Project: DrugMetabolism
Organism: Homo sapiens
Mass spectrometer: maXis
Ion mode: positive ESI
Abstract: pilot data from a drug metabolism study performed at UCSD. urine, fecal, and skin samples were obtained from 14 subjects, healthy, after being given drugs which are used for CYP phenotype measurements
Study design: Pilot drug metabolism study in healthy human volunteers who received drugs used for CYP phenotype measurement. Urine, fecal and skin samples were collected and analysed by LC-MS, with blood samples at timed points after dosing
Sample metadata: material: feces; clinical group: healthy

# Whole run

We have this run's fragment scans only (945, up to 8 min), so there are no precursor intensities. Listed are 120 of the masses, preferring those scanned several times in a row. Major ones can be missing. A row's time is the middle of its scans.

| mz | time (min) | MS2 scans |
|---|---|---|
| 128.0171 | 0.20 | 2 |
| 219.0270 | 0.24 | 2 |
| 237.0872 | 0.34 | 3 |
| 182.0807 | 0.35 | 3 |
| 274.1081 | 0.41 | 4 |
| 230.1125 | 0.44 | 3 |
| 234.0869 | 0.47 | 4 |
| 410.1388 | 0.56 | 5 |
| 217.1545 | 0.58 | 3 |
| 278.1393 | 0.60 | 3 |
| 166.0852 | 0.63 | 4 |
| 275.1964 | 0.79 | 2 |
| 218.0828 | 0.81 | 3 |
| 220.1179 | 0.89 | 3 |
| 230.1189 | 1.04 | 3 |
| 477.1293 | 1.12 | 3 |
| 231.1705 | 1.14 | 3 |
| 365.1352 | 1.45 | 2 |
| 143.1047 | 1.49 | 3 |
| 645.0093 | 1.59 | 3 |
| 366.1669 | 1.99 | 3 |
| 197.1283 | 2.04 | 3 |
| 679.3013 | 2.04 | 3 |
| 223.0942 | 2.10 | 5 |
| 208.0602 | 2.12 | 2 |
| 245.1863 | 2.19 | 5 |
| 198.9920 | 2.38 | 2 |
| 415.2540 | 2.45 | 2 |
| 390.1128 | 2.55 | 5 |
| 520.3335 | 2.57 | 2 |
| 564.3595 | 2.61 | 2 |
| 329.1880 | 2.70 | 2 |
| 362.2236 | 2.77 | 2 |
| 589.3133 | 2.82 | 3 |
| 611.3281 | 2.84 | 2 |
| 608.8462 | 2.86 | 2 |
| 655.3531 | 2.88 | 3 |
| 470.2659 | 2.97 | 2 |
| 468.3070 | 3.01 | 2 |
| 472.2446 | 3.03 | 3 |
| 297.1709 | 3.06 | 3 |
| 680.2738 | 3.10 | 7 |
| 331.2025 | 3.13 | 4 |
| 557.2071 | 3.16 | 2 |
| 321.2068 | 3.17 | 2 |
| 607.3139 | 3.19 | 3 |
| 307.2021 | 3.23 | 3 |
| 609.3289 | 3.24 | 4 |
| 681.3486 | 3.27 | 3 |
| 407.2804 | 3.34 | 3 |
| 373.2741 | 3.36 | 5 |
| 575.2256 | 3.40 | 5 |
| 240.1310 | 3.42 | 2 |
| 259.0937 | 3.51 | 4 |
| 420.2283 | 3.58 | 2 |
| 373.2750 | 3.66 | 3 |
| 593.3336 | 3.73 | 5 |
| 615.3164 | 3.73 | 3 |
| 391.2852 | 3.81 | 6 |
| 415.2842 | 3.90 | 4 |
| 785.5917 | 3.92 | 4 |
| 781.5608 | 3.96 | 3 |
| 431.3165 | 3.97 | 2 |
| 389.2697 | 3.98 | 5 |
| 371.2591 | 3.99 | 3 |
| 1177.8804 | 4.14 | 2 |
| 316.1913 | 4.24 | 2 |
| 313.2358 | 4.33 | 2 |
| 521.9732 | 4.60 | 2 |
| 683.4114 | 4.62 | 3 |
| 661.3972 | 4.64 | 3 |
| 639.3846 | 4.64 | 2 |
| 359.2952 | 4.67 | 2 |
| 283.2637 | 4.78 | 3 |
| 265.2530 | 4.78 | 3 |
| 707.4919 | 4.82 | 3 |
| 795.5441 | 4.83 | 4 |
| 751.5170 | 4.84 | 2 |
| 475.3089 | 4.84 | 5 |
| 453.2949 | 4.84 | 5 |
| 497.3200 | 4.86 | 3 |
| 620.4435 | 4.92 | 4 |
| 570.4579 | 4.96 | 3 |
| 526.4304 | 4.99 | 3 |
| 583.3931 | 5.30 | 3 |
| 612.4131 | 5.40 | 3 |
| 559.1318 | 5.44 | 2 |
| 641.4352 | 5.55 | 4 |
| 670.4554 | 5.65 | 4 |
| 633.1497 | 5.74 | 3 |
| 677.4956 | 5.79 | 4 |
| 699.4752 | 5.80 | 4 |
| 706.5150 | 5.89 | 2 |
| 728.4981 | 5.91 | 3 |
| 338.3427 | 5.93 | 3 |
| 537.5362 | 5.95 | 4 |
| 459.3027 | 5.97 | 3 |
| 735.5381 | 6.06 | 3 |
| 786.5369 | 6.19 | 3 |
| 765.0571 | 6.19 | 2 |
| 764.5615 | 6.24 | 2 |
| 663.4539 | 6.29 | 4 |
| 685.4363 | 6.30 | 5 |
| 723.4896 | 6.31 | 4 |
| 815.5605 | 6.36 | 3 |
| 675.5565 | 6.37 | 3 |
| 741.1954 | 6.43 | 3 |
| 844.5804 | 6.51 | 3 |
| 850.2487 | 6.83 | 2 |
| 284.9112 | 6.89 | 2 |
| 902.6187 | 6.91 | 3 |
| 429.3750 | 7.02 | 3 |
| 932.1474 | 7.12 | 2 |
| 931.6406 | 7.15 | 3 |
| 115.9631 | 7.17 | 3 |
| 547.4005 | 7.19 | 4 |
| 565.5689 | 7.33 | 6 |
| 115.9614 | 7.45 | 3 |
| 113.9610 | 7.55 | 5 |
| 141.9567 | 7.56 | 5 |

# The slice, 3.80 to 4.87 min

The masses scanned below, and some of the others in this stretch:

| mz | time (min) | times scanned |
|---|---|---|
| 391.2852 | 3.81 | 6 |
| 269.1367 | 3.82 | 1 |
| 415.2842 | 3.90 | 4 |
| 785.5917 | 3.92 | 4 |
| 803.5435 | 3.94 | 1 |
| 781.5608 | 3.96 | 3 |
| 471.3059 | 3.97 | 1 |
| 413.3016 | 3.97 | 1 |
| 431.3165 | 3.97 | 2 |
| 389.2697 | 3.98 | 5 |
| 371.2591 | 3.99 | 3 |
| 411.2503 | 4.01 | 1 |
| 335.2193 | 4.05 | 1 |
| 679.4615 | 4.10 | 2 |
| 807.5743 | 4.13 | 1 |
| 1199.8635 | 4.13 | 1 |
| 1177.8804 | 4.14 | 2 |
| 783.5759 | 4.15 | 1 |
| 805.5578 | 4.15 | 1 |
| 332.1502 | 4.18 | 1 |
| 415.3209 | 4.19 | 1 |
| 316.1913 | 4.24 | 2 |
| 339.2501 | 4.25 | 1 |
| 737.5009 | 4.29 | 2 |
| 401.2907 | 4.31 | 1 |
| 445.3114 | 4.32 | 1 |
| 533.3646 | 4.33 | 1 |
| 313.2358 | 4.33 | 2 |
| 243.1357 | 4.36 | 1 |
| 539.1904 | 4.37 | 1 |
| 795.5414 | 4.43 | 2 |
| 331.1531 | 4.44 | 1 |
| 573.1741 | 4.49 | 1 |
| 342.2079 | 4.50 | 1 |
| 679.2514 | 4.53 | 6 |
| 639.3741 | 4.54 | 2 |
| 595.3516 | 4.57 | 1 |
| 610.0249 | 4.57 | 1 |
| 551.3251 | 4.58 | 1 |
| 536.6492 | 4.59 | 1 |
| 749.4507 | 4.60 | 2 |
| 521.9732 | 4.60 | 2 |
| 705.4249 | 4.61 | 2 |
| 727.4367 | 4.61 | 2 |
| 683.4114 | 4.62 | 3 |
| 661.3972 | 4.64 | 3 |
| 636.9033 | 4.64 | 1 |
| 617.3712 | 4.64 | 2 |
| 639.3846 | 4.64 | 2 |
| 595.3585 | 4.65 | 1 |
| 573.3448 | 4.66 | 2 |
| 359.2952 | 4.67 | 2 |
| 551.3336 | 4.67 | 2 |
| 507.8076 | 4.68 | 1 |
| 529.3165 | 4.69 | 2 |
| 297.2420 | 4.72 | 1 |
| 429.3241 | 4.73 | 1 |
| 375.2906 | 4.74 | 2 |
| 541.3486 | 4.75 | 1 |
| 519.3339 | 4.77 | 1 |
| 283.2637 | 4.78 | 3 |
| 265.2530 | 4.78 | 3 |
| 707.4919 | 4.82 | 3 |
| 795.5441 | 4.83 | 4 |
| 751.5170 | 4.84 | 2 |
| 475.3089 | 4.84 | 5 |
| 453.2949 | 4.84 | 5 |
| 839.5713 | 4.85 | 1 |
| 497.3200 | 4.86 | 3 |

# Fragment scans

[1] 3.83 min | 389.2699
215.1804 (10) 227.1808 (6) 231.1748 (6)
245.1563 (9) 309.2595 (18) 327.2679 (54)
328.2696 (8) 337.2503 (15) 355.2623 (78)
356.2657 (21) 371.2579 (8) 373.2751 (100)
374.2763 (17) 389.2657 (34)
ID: Composition C24H37O4+; not identified further. A better scan would help confirm this.

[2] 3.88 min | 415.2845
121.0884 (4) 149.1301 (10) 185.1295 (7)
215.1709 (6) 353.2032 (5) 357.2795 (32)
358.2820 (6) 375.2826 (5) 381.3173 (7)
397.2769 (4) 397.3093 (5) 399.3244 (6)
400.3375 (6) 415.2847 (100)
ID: Tentative composition C24H40NaO4+. A better scan would help confirm this.

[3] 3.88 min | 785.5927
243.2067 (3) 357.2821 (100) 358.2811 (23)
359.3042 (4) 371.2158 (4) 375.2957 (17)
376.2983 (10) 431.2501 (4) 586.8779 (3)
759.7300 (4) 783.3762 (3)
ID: Composition C48H81O8+; not identified further.

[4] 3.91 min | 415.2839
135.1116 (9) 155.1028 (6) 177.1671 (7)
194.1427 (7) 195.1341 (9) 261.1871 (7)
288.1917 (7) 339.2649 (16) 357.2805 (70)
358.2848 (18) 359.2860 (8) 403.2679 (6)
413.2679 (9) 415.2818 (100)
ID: Tentative composition C24H40NaO4+. Confidence 0.66. Likely class: Steroids and steroid derivatives.
Peak assignments:
m/z 415.2818 C24H40NaO4+ (precursor)
m/z 357.2805 C24H37O2+
m/z 195.1341 C10H20NaO2+
m/z 155.1028 C7H16NaO2+
Candidates for C24H40O4 [M+Na]+, with the chance of each:
Deoxycholic acid, CC(CCC(=O)O)C1CCC2C3CCC4CC(O)CCC4(C)C3CC(O)C12C: 0.10
none of these: 0.90

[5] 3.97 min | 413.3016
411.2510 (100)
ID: Tentative composition C27H41O3+. Another ion of the same compound would help confirm this. Much of the strong signal is not assigned to this ion.

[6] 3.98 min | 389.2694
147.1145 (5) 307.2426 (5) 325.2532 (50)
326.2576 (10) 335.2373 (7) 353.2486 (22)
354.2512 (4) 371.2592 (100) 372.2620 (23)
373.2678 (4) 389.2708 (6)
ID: [M+H]+ of C24H36O4; a weak lead is 3,12-Diketocholanic acid, CC(CCC(=O)O)C1CCC2C3CCC4CC(=O)CCC4(C)C3CC(=O)C12C or something close to it. Confidence 0.51. Likely class: Steroids and steroid derivatives.
Peak assignments:
m/z 389.2708 C24H37O4+ (precursor)
m/z 371.2592 C24H35O3+ (loss of H2O)
m/z 353.2486 C24H33O2+ (loss of 2 H2O)
m/z 335.2373 C24H31O+ (loss of 3 H2O)
m/z 325.2532 C23H33O+ (loss of CH2O2 + H2O)
m/z 307.2426 C23H31+
m/z 147.1145 C11H15+
Candidates for C24H36O4 [M+H]+, with the chance of each:
3,12-Diketocholanic acid, CC(CCC(=O)O)C1CCC2C3CCC4CC(=O)CCC4(C)C3CC(=O)C12C: 0.32
7,12-Dioxo-5beta-cholan-24-oic acid, CC(CCC(=O)O)C1CCC2C3C(=O)CC4CCCCC4(C)C3CC(=O)C12C: 0.05
none of these: 0.63

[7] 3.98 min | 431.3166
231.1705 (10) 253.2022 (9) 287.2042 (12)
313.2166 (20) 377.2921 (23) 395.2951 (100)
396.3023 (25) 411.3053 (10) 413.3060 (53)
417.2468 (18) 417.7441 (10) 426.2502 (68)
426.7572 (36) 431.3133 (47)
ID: Tentative composition C27H43O4+. Confidence 0.78.
Peak assignments:
m/z 431.3133 C27H43O4+ (precursor)
m/z 413.3060 C27H41O3+ (loss of H2O)
m/z 395.2951 C27H39O2+ (loss of 2 H2O)
m/z 313.2166 C21H29O2+

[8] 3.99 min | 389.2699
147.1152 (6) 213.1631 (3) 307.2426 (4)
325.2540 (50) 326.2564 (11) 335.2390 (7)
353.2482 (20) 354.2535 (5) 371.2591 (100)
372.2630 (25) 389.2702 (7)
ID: [M+H]+ of C24H36O4; a weak lead is 3,12-Diketocholanic acid, CC(CCC(=O)O)C1CCC2C3CCC4CC(=O)CCC4(C)C3CC(=O)C12C or something close to it. Confidence 0.51. Likely class: Steroids and steroid derivatives.
Peak assignments:
m/z 389.2702 C24H37O4+ (precursor)
m/z 371.2591 C24H35O3+ (loss of H2O)
m/z 353.2482 C24H33O2+ (loss of 2 H2O)
m/z 335.2390 C24H31O+ (loss of 3 H2O)
m/z 325.2540 C23H33O+ (loss of CH2O2 + H2O)
m/z 307.2426 C23H31+
m/z 147.1152 C11H15+
Candidates for C24H36O4 [M+H]+, with the chance of each:
3,12-Diketocholanic acid, CC(CCC(=O)O)C1CCC2C3CCC4CC(=O)CCC4(C)C3CC(=O)C12C: 0.32
7,12-Dioxo-5beta-cholan-24-oic acid, CC(CCC(=O)O)C1CCC2C3C(=O)CC4CCCCC4(C)C3CC(=O)C12C: 0.05
none of these: 0.63

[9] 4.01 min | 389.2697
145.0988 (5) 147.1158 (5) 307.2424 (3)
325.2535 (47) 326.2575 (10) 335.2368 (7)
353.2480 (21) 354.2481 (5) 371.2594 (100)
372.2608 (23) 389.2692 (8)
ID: [M+H]+ of C24H36O4; a weak lead is 3,12-Diketocholanic acid, CC(CCC(=O)O)C1CCC2C3CCC4CC(=O)CCC4(C)C3CC(=O)C12C or something close to it. Confidence 0.51. Likely class: Steroids and steroid derivatives.
Peak assignments:
m/z 389.2692 C24H37O4+ (precursor)
m/z 371.2594 C24H35O3+ (loss of H2O)
m/z 353.2480 C24H33O2+ (loss of 2 H2O)
m/z 335.2368 C24H31O+ (loss of 3 H2O)
m/z 325.2535 C23H33O+ (loss of CH2O2 + H2O)
m/z 147.1158 C11H15+
Candidates for C24H36O4 [M+H]+, with the chance of each:
3,12-Diketocholanic acid, CC(CCC(=O)O)C1CCC2C3CCC4CC(=O)CCC4(C)C3CC(=O)C12C: 0.32
7,12-Dioxo-5beta-cholan-24-oic acid, CC(CCC(=O)O)C1CCC2C3C(=O)CC4CCCCC4(C)C3CC(=O)C12C: 0.05
none of these: 0.63

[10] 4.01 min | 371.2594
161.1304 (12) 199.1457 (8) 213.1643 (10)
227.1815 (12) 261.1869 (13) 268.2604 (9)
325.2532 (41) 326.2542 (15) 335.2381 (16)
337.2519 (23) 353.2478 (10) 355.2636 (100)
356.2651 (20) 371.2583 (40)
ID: Comes out with scan 6, and together they fit one molecule, C24H36O4, as [M+H]+ there and [M+H-H2O]+ here. That would make the ion C24H35O3+.

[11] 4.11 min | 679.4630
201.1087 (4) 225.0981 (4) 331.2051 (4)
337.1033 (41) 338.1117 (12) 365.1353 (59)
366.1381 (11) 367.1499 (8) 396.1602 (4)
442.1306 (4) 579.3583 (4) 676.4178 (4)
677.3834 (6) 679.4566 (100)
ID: Tentative composition C33H68NaO12+. Another ion of the same compound would help confirm this.

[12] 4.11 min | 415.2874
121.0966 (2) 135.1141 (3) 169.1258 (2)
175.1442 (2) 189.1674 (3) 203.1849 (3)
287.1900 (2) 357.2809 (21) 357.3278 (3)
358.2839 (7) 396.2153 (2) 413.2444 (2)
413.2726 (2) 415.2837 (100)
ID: Composition C26H39O4+; not identified further. May be an in-source fragment.

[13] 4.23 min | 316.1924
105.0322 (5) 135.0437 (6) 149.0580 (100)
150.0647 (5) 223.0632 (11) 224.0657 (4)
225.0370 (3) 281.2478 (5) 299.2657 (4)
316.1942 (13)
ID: Tentative composition C19H26NO3+. A better scan would help confirm this. Confidence 0.81.
Peak assignments:
m/z 149.0580 C9H9O2+
m/z 135.0437 C8H7O2+
m/z 105.0322 C7H5O+

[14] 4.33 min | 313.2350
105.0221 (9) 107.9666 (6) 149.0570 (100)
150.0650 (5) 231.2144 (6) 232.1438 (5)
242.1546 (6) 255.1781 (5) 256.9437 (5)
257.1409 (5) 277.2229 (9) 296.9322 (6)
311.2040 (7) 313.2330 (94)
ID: Composition C18H33O4+; not identified further. A better scan would help confirm this. Much of the strong signal is not assigned to this ion.

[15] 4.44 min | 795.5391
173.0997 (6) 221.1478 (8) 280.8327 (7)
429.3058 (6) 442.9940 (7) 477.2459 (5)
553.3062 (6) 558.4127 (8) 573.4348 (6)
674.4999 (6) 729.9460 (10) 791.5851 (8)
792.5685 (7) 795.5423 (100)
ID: Tentative composition C39H80NaO14+. Another ion of the same compound would help confirm this.

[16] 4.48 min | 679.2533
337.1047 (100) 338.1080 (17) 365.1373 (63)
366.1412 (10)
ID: Candidate ion formulas, none certain: C40H39O10+ 0.21. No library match.

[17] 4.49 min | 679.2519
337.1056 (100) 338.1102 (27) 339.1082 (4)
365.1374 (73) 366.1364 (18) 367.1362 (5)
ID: Tentative composition C38H40NaO10+. Another ion of the same compound would help confirm this. Confidence 0.56.

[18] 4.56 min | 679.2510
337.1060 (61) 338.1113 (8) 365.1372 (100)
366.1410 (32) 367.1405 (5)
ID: Tentative composition C38H40NaO10+. Another ion of the same compound would help confirm this. Confidence 0.69.

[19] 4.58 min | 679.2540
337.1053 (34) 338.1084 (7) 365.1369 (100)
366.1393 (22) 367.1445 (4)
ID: Candidate ion formulas, none certain: C40H39O10+ 0.14. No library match.

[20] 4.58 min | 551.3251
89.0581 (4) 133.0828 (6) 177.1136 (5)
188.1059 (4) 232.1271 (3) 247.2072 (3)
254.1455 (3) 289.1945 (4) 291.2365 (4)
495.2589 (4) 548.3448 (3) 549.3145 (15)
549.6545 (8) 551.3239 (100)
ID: Precursor loses C4H8 to 495.2589. Low-mass fragments fit 89.0581 C4H9O2+. Formula: undetermined. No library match.

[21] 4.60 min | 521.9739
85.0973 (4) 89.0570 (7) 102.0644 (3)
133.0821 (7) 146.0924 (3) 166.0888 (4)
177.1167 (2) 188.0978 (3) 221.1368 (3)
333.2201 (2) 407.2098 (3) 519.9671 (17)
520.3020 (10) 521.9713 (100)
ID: Low-mass fragments fit 102.0644 C3H8N3O+. Formula: undetermined. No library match.

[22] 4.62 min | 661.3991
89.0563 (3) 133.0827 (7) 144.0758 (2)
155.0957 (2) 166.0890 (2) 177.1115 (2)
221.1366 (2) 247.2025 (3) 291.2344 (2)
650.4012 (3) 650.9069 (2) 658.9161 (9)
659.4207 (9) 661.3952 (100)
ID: Tentative composition C30H61O15+.

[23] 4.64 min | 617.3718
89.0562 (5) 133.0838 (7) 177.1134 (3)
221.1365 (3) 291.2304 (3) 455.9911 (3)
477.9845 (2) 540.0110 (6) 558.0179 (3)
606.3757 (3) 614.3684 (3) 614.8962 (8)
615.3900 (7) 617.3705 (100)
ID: Tentative composition C28H57O14+. A better scan would help confirm this.

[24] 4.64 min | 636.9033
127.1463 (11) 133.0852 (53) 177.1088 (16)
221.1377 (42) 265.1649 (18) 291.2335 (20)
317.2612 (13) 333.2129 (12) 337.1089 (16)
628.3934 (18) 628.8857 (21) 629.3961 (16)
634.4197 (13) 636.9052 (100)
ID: Low-mass fragments fit 127.1463 C9H19+. Formula: undetermined. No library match.

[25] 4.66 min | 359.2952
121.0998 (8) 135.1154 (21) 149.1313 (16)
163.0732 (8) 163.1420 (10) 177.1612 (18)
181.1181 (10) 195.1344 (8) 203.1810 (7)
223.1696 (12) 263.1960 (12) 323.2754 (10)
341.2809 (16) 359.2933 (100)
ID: Composition C24H39O2+; not identified further.

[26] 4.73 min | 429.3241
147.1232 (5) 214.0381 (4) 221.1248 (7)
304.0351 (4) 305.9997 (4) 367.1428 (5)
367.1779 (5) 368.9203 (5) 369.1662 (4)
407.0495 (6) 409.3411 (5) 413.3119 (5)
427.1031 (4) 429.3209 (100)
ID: Tentative composition C24H45O6+. A better scan would help confirm this.

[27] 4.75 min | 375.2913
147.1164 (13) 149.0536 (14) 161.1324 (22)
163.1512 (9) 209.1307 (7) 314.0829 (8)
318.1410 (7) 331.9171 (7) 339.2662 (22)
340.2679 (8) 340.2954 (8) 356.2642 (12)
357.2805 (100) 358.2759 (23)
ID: C24H39O3+; most likely C24H38O3 as [M+H]+. No structure assigned. Confidence 0.72.
Peak assignments:
m/z 357.2805 C24H37O2+ (loss of H2O)
m/z 339.2662 C24H35O+ (loss of 2 H2O)
m/z 161.1324 C12H17+
m/z 147.1164 C11H15+

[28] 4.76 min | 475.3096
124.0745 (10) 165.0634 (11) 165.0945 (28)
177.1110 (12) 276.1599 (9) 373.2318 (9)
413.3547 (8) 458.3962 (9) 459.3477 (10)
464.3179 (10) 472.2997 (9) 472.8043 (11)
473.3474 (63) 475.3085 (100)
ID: Formula: undetermined. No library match.

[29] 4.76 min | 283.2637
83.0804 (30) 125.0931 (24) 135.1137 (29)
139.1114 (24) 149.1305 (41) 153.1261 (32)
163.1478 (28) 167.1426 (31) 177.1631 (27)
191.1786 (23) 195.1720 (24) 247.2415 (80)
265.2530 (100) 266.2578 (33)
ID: C18H35O2+; most likely C18H34O2 as [M+H]+. No structure assigned. Confidence 0.83. Likely class: Fatty Acyls.
Peak assignments:
m/z 265.2530 C18H33O+ (loss of H2O)
m/z 247.2415 C18H31+ (loss of 2 H2O)
m/z 195.1720 C13H23O+ (loss of C5H12O)
m/z 167.1426 C11H19O+
m/z 153.1261 C10H17O+
m/z 149.1305 C11H17+
m/z 139.1114 C9H15O+

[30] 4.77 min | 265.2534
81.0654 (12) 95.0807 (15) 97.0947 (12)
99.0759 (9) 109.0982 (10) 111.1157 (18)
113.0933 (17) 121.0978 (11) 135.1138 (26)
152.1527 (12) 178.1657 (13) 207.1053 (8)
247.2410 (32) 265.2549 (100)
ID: Elutes with scan 29, and the two masses fit one molecule, C18H34O2, as [M+H]+ there and [M+H-H2O]+ here. Going by this scan only: Precursor loses H2O to 247.2410. Low-mass fragments fit 111.1157 C8H15+. Formula: undetermined. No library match.

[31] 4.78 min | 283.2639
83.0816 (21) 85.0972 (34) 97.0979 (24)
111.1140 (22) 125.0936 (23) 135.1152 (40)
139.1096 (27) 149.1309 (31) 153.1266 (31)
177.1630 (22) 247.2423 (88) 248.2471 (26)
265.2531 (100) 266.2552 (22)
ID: Probably FA 18:1, C18H34O2, as [M+H]+. Confidence 0.76.
Peak assignments:
m/z 265.2531 C18H33O+ (loss of H2O)
m/z 247.2423 C18H31+ (loss of 2 H2O)
m/z 153.1266 C10H17O+
m/z 149.1309 C11H17+
m/z 139.1096 C9H15O+
m/z 135.1152 C10H15+

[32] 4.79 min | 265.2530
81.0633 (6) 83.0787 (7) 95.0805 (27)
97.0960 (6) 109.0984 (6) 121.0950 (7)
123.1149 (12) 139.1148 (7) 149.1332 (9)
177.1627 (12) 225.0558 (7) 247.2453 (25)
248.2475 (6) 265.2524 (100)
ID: Appears at about the same time as scan 31, and the two masses fit one molecule, C18H34O2, as [M+H]+ there and [M+H-H2O]+ here. So this ion is probably C18H33O+.

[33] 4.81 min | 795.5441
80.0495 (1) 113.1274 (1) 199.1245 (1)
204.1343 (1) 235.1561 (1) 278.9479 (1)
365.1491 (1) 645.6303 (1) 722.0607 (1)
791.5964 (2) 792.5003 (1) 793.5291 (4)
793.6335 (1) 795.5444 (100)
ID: Tentative composition C39H80NaO14+. Another ion of the same compound would help confirm this.

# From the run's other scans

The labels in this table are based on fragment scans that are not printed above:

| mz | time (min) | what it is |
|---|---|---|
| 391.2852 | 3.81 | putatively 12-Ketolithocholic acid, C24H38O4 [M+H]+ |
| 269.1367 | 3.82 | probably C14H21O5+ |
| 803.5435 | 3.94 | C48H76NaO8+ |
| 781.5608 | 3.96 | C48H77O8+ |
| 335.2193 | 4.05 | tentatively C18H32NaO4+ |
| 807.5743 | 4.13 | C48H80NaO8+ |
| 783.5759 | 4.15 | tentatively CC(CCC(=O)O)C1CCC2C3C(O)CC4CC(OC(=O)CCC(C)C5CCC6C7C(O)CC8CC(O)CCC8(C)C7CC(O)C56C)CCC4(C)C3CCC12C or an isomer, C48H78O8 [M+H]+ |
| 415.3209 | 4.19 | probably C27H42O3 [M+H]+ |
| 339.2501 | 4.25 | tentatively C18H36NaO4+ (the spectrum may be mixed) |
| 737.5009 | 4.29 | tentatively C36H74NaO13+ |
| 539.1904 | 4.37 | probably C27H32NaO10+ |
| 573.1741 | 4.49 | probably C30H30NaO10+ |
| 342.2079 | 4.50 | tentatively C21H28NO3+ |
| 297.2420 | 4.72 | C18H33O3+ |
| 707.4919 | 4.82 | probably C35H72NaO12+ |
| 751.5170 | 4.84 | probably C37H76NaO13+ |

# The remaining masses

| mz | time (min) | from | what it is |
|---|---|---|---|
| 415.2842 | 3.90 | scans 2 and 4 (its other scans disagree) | tentatively C24H40NaO4+ |
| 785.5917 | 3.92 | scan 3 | probably C48H81O8+ |
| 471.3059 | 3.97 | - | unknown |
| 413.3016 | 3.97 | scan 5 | tentatively C27H41O3+ (the spectrum may be mixed) |
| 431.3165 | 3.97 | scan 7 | tentatively C27H43O4+ |
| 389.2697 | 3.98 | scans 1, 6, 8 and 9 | tentatively 3,12-Diketocholanic acid or an isomer, C24H36O4 [M+H]+ |
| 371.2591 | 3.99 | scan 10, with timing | probably [M+H-H2O]+ of the molecule that gives 389.2697 (tentatively 3,12-Diketocholanic acid or an isomer) |
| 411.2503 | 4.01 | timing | probably [M+Na]+ of the molecule that gives 389.2697 (tentatively 3,12-Diketocholanic acid or an isomer) |
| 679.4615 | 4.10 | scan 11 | tentatively C33H68NaO12+ |
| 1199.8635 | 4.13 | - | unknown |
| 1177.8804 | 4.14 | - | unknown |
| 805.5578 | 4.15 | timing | probably [M+Na]+ of the molecule that gives 783.5759 (C48H78O8) |
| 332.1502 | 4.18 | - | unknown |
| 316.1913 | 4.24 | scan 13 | tentatively C19H26NO3+ |
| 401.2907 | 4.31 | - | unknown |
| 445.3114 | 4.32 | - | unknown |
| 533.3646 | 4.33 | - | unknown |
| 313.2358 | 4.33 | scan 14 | probably C18H33O4+ (the spectrum may be mixed) |
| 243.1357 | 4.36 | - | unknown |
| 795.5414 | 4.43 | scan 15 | tentatively C39H80NaO14+ |
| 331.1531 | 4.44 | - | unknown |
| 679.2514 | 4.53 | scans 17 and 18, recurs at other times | tentatively C38H40NaO10+ (perhaps background, or a peak's tail) |
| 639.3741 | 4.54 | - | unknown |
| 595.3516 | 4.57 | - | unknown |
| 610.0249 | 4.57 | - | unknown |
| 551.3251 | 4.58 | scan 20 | unknown |
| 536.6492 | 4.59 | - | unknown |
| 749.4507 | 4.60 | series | probably a PEG-type polymer or detergent, in a series 44.026 Da apart in neutral mass |
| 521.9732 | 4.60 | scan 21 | unknown |
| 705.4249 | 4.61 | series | probably a PEG-type polymer or detergent, in a series 44.026 Da apart in neutral mass |
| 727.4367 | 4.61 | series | probably a PEG-type polymer or detergent, in a series 44.026 Da apart in neutral mass |
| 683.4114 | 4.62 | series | probably a PEG-type polymer or detergent, in a series 44.026 Da apart in neutral mass |
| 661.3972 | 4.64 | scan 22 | tentatively C30H61O15+, in a PEG-type series, so probably a contaminant |
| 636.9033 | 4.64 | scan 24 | unknown |
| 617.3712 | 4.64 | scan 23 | tentatively C28H57O14+, in a PEG-type series, so probably a contaminant |
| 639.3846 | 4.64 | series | probably a PEG-type polymer or detergent, in a series 44.026 Da apart in neutral mass |
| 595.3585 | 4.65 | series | probably a PEG-type polymer or detergent, in a series 44.026 Da apart in neutral mass |
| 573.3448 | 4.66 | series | probably a PEG-type polymer or detergent, in a series 44.026 Da apart in neutral mass |
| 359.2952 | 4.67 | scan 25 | probably C24H39O2+ |
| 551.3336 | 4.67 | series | probably a PEG-type polymer or detergent, in a series 44.026 Da apart in neutral mass |
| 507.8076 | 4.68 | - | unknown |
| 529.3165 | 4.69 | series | probably a PEG-type polymer or detergent, in a series 44.026 Da apart in neutral mass |
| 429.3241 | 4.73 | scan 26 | tentatively C24H45O6+ |
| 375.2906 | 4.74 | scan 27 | probably C24H38O3 [M+H]+ |
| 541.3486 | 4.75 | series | probably a PEG-type polymer or detergent, in a series 44.026 Da apart in neutral mass |
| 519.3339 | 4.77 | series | probably a PEG-type polymer or detergent, in a series 44.026 Da apart in neutral mass |
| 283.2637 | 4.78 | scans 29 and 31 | likely FA 18:1, C18H34O2 [M+H]+ |
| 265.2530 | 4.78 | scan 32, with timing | probably [M+H-H2O]+ of the molecule that gives 283.2637 (likely FA 18:1) |
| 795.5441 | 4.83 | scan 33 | tentatively C39H80NaO14+ |
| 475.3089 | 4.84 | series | probably a PEG-type polymer or detergent, in a series 44.026 Da apart in neutral mass |
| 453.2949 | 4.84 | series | probably a PEG-type polymer or detergent, in a series 44.026 Da apart in neutral mass |
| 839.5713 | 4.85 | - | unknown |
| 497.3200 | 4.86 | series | probably a PEG-type polymer or detergent, in a series 44.026 Da apart in neutral mass |

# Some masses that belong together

- At 3.98 min, 3 masses probably come from one molecule, tentatively 3,12-Diketocholanic acid or an isomer (C24H36O4): 389.2697 [M+H]+, 411.2503 [M+Na]+ and 371.2591 [M+H-H2O]+.
- At 4.15 min, 2 masses probably come from one molecule, tentatively CC(CCC(=O)O)C1CCC2C3C(O)CC4CC(OC(=O)CCC(C)C5CCC6C7C(O)CC8CC(O)CCC8(C)C7CC(O)C56C)CCC4(C)C3CCC12C or an isomer (C48H78O8): 783.5759 [M+H]+ and 805.5578 [M+Na]+.
- At 4.78 min, 2 masses probably come from one molecule, likely FA 18:1 (C18H34O2): 283.2637 [M+H]+ and 265.2530 [M+H-H2O]+.